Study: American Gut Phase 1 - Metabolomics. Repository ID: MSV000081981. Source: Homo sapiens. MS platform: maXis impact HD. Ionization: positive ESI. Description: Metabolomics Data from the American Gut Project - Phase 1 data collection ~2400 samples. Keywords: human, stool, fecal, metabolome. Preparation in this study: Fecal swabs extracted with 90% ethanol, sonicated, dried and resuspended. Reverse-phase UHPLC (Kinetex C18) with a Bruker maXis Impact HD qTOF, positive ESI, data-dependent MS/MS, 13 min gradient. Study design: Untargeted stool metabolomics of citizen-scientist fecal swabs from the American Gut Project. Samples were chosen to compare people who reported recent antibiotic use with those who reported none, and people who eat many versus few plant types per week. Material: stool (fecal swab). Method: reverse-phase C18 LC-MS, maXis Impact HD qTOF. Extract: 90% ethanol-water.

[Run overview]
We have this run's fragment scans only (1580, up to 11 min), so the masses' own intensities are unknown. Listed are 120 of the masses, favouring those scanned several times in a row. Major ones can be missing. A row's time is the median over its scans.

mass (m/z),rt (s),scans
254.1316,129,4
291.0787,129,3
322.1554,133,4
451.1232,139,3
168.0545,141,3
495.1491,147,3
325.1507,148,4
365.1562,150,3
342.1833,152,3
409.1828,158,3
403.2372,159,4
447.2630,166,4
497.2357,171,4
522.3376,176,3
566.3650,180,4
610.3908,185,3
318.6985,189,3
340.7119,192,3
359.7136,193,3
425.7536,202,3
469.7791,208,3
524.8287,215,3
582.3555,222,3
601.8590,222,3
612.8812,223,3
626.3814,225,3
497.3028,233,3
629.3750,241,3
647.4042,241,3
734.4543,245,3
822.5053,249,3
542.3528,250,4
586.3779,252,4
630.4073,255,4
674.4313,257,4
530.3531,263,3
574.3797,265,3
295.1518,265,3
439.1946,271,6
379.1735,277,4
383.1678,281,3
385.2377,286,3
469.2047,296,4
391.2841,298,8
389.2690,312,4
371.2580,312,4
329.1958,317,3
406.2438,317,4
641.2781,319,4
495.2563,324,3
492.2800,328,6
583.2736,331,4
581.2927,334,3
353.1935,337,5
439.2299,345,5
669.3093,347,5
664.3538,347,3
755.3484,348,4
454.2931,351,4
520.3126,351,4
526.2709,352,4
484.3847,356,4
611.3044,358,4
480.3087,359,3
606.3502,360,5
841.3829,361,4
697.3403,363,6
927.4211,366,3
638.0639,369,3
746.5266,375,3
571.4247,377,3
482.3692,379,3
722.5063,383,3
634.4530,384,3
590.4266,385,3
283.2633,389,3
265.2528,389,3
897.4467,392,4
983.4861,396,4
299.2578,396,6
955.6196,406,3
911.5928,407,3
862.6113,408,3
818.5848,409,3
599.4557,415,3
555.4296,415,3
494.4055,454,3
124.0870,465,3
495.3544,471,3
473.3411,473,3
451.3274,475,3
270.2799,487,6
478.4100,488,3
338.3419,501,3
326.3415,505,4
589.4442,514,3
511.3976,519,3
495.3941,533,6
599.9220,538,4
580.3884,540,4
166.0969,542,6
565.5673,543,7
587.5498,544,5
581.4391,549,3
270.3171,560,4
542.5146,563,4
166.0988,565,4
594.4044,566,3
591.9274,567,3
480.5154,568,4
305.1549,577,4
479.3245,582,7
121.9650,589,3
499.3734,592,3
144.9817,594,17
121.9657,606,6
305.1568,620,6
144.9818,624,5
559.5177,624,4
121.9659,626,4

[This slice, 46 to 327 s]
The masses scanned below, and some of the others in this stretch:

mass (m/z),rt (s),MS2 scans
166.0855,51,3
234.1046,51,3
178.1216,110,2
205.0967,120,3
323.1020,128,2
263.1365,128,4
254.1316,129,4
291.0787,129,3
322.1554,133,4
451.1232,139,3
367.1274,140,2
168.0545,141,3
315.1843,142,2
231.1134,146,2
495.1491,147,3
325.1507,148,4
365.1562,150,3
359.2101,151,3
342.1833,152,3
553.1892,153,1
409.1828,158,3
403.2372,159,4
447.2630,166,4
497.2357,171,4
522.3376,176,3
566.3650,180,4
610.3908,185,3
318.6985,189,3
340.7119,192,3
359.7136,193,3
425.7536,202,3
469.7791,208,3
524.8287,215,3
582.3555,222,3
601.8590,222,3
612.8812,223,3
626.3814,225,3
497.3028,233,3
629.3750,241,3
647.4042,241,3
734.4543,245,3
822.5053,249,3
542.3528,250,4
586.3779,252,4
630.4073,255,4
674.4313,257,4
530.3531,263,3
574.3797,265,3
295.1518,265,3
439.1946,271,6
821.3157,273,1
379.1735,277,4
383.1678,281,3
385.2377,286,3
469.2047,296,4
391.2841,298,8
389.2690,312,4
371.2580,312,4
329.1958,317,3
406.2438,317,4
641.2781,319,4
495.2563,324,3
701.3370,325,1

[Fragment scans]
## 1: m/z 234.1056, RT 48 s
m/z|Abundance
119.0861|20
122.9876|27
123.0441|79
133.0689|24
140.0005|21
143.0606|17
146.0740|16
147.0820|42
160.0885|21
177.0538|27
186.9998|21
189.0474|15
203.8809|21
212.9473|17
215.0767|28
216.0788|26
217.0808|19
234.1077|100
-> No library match. No formula scored well. Neutral losses: C2H7N to 189.0474. By mass alone: 119.0861 C9H11+.

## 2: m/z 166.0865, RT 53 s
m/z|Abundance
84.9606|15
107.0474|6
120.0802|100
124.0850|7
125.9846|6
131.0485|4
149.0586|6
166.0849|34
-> [M+H]+ of C9H11NO2, probably Phenylalanine, NC(Cc1ccccc1)C(=O)O. Confidence 0.89. Likely class: Carboxylic acids and derivatives.
Chance of each structure for C9H11NO2 [M+H]+:
- 0.89 Phenylalanine, NC(Cc1ccccc1)C(=O)O
- 0.11 other
Annotated peaks:
- 166.0849 = C9H12NO2+ (precursor)
- 149.0586 = C9H9O2+
- 131.0485 = C9H7O+
- 120.0802 = C8H10N+ phenylalanine immonium

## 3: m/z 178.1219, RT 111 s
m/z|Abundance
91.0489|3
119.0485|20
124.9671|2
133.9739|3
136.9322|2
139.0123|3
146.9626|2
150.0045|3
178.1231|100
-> Composition C11H16NO+; not identified further. A better scan would help confirm this. Confidence 0.95.
Annotated peaks:
- 178.1231 = C11H16NO+ (precursor)
- 119.0485 = C8H7O+

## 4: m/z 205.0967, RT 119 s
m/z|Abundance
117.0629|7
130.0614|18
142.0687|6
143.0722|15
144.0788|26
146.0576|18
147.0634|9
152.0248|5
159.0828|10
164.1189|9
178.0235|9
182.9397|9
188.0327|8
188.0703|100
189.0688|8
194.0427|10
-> [M+H]+ of C11H12N2O2, probably Tryptophan, NC(Cc1c[nH]c2ccccc12)C(=O)O. Confidence 0.79. Likely class: Indoles and derivatives. A better scan would help confirm this.
Chance of each structure for C11H12N2O2 [M+H]+:
- 0.79 Tryptophan, NC(Cc1c[nH]c2ccccc12)C(=O)O
- 0.21 other
Annotated peaks:
- 188.0703 = C11H10NO2+
- 143.0722 = C10H9N+•

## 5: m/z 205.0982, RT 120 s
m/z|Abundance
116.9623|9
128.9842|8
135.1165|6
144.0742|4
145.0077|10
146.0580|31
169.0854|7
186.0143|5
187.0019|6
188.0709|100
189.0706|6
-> Tentatively Tryptophan, NC(Cc1c[nH]c2ccccc12)C(=O)O (C11H12N2O2, [M+H]+). Confidence 0.61. Likely class: Indoles and derivatives.
Chance of each structure for C11H12N2O2 [M+H]+:
- 0.61 Tryptophan, NC(Cc1c[nH]c2ccccc12)C(=O)O
- 0.39 other
Annotated peaks:
- 188.0709 = C11H10NO2+

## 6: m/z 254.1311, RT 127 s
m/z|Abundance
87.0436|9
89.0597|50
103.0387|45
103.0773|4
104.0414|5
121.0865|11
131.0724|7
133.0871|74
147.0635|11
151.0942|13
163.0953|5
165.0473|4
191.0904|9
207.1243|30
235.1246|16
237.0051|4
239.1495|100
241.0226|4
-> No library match. No formula scored well.

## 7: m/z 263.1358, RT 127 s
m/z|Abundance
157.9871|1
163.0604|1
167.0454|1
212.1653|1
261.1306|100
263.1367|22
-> Tentative composition C12H20N2NaO3+. This ion alone may not settle the call.

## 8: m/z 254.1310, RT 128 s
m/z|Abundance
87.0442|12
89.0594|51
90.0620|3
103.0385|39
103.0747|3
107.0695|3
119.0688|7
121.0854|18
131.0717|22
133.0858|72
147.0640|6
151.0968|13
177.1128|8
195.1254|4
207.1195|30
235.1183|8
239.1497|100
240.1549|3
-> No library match. No formula scored well.

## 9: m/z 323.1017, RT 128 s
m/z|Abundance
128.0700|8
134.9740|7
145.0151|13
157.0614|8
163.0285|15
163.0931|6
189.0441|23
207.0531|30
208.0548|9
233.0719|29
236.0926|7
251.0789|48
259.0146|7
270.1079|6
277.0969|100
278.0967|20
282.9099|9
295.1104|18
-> Reads as metal adduct ion. Confidence 0.51.

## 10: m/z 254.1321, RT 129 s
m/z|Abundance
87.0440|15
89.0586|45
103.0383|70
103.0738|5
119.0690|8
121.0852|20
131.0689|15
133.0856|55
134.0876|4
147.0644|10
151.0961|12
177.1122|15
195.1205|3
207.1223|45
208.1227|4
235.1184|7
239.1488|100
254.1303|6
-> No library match. No formula scored well. By mass alone: 121.0852 C5H13O3+, 103.0383 C4H7O3+, 89.0586 C4H9O2+. Commonly read as 89.0586 (polyethylene glycol unit), though other structures fit.

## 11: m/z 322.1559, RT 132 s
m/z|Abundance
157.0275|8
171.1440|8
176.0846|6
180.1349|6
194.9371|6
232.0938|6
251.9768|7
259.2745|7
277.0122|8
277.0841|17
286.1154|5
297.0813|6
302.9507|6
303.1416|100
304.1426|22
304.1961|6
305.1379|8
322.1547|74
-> Tentative composition C19H20N3O2+. A better scan would help confirm this.

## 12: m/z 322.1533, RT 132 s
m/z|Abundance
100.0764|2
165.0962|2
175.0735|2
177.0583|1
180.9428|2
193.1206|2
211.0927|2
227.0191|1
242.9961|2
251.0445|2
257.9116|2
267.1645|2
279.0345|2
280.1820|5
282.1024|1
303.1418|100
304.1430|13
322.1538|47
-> Tentative composition C19H20N3O2+. A better scan would help confirm this.

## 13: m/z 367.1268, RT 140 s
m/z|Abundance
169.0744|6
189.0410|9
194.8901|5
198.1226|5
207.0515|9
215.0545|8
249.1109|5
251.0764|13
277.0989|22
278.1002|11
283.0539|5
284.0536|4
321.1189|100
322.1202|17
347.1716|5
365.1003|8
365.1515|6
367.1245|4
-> Tentative composition C20H19N2O5+. A better scan would help confirm this.

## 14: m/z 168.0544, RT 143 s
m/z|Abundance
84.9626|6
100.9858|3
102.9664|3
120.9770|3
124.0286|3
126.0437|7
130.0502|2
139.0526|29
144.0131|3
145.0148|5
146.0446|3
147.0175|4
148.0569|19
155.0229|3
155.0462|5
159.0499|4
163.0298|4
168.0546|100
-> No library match. No formula scored well. Neutral losses: C2H2O to 126.0437.

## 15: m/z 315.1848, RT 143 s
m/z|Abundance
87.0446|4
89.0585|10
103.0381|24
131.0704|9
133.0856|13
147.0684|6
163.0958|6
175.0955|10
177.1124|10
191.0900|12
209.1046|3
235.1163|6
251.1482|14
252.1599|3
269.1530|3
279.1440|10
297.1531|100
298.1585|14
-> Probably not a sample metabolite as such: magnesium adduct ion, MgC15H31O3S+. Confidence 0.50.

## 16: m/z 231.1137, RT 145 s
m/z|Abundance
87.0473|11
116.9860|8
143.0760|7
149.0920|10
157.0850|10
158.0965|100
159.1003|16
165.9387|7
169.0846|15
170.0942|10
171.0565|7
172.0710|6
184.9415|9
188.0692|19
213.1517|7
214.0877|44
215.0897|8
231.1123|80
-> Ion C13H15N2O2+, likely [M+H]+ of C13H14N2O2; structure open. A better scan would help confirm this. Confidence 0.76.
Chance of each structure for C13H14N2O2 [M+H]+:
- 0.18 Tetrahydroharman-3-carboxylic acid, CC1NC(C(=O)O)Cc2c1[nH]c1ccccc21
- 0.82 other
Annotated peaks:
- 231.1123 = C13H15N2O2+ (precursor)
- 188.0692 = C11H10NO2+
- 158.0965 = C11H12N+

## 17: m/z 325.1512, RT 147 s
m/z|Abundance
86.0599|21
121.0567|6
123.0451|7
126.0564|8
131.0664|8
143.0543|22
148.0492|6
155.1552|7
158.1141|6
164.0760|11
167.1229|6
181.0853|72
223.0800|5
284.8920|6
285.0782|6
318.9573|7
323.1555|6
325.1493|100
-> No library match. No formula scored well. By mass alone: 86.0599 C4H8NO+.

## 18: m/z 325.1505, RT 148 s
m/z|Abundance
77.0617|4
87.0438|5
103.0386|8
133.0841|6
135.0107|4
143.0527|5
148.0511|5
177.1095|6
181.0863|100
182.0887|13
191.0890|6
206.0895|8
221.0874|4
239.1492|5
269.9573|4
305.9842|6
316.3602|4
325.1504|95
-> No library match. Ranked ion formulas (unconfirmed): C14H21N4O5+ 0.09. By mass alone: 103.0386 C4H7O3+.

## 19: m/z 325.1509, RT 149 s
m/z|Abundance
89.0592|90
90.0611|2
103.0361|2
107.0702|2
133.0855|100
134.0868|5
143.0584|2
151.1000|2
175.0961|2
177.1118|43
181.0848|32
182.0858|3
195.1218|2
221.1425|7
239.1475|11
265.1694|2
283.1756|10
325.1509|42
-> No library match. Ranked ion formulas (unconfirmed): C14H21N4O5+ 0.22; C13H25O9+ 0.11. By mass alone: 89.0592 C4H9O2+. Commonly read as 89.0592 (polyethylene glycol unit), though other structures fit.

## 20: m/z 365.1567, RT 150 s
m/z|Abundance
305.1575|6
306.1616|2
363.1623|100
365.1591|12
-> Tentative composition C14H30KO8+. This ion alone may not settle the call. Much of the strong signal is not assigned to this ion.

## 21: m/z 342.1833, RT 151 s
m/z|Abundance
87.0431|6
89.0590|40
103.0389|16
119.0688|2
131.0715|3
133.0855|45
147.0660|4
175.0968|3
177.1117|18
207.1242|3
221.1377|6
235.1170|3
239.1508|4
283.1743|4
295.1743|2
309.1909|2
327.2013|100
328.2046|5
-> Probably not a sample metabolite as such: magnesium adduct ion, MgC18H28N3S+. Confidence 0.64.

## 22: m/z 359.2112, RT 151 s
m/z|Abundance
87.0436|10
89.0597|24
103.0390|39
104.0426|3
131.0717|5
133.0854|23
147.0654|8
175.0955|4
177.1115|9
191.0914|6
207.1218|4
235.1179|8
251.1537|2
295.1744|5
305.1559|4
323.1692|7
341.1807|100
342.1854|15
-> Probably not a sample metabolite as such: magnesium adduct ion, MgC17H35O4S+. Confidence 0.81.

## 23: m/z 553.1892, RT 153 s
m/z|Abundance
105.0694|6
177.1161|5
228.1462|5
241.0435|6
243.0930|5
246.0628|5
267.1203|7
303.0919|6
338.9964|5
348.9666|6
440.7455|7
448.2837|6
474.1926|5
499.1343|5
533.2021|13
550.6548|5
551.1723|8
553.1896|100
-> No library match. No formula scored well. By mass alone: 105.0694 C8H9+.

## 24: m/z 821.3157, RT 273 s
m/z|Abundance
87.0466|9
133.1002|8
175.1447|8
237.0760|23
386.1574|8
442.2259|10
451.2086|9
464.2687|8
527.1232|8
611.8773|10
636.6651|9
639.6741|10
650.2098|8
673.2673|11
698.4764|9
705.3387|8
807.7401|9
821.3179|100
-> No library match. No formula scored well.

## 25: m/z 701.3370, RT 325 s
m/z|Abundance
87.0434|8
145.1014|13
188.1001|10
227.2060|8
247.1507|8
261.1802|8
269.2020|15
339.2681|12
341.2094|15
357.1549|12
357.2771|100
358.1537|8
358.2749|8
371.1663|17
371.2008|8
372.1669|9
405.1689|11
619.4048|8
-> Tentative composition C34H53O15+. This ion alone may not settle the call. Confidence 0.77.
Annotated peaks:
- 371.2008 = C26H27O2+
- 357.2771 = C24H37O2+
- 357.1549 = C17H25O8+
- 341.2094 = C22H29O3+
- 339.2681 = C24H35O+
- 145.1014 = C11H13+
- 87.0434 = C4H7O2+

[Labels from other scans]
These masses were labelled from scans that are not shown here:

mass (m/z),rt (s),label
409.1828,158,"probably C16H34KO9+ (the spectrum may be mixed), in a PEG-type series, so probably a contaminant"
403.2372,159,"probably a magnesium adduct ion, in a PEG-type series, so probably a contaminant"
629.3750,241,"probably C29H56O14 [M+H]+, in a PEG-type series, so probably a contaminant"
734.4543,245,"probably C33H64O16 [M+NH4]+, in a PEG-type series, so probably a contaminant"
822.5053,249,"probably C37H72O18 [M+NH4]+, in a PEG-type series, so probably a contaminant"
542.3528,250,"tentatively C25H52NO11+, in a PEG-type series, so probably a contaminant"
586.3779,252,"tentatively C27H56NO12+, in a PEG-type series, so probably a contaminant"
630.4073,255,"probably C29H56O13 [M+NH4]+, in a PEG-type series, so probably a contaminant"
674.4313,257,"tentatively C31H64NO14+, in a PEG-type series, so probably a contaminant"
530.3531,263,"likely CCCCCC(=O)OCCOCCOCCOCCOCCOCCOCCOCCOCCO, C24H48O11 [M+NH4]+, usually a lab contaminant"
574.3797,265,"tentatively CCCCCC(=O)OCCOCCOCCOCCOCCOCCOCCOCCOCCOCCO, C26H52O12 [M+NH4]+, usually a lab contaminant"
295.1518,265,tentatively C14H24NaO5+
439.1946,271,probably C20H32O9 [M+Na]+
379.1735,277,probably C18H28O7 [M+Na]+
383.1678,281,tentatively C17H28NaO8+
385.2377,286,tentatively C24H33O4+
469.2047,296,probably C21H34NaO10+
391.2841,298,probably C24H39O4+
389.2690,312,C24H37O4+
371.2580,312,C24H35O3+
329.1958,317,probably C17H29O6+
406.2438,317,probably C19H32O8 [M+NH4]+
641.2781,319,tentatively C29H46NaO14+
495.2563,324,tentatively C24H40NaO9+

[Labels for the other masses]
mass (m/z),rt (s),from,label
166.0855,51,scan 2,"likely Phenylalanine, C9H11NO2 [M+H]+"
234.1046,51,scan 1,unknown
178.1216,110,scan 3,probably C11H16NO+
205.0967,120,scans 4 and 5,"likely Tryptophan, C11H12N2O2 [M+H]+"
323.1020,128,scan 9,probably a metal adduct ion
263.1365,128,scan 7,tentatively C12H20N2NaO3+
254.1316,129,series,"likely a PEG-type polymer or detergent, in a series 44.026 Da apart in neutral mass"
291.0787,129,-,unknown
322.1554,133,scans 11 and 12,tentatively C19H20N3O2+
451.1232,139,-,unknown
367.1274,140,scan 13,tentatively C20H19N2O5+
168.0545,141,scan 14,unknown
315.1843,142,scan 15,"probably a magnesium adduct ion, in a PEG-type series, so probably a contaminant"
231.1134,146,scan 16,probably C13H14N2O2 [M+H]+
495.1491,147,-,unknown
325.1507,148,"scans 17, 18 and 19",unknown
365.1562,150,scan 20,"tentatively C14H30KO8+ (the spectrum may be mixed), in a PEG-type series, so probably a contaminant"
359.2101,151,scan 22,"probably a magnesium adduct ion, in a PEG-type series, so probably a contaminant"
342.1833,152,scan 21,"probably a magnesium adduct ion, in a PEG-type series, so probably a contaminant"
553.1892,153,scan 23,unknown
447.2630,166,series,"likely a PEG-type polymer or detergent, in a series 44.026 Da apart in neutral mass"
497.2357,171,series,"likely a PEG-type polymer or detergent, in a series 44.026 Da apart in neutral mass"
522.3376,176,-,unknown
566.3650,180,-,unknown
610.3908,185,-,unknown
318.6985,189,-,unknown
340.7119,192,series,"likely a PEG-type polymer or detergent, in a series 44.026 Da apart in neutral mass"
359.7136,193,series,"likely a PEG-type polymer or detergent, in a series 44.026 Da apart in neutral mass"
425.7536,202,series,"likely a PEG-type polymer or detergent, in a series 44.026 Da apart in neutral mass"
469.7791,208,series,"likely a PEG-type polymer or detergent, in a series 44.026 Da apart in neutral mass"
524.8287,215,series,"likely a PEG-type polymer or detergent, in a series 44.026 Da apart in neutral mass"
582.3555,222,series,"likely a PEG-type polymer or detergent, in a series 44.026 Da apart in neutral mass"
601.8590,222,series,"likely a PEG-type polymer or detergent, in a series 44.026 Da apart in neutral mass"
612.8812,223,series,"likely a PEG-type polymer or detergent, in a series 44.026 Da apart in neutral mass"
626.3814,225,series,"likely a PEG-type polymer or detergent, in a series 44.026 Da apart in neutral mass"
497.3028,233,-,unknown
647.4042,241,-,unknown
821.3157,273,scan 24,unknown
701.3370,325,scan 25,tentatively C34H53O15+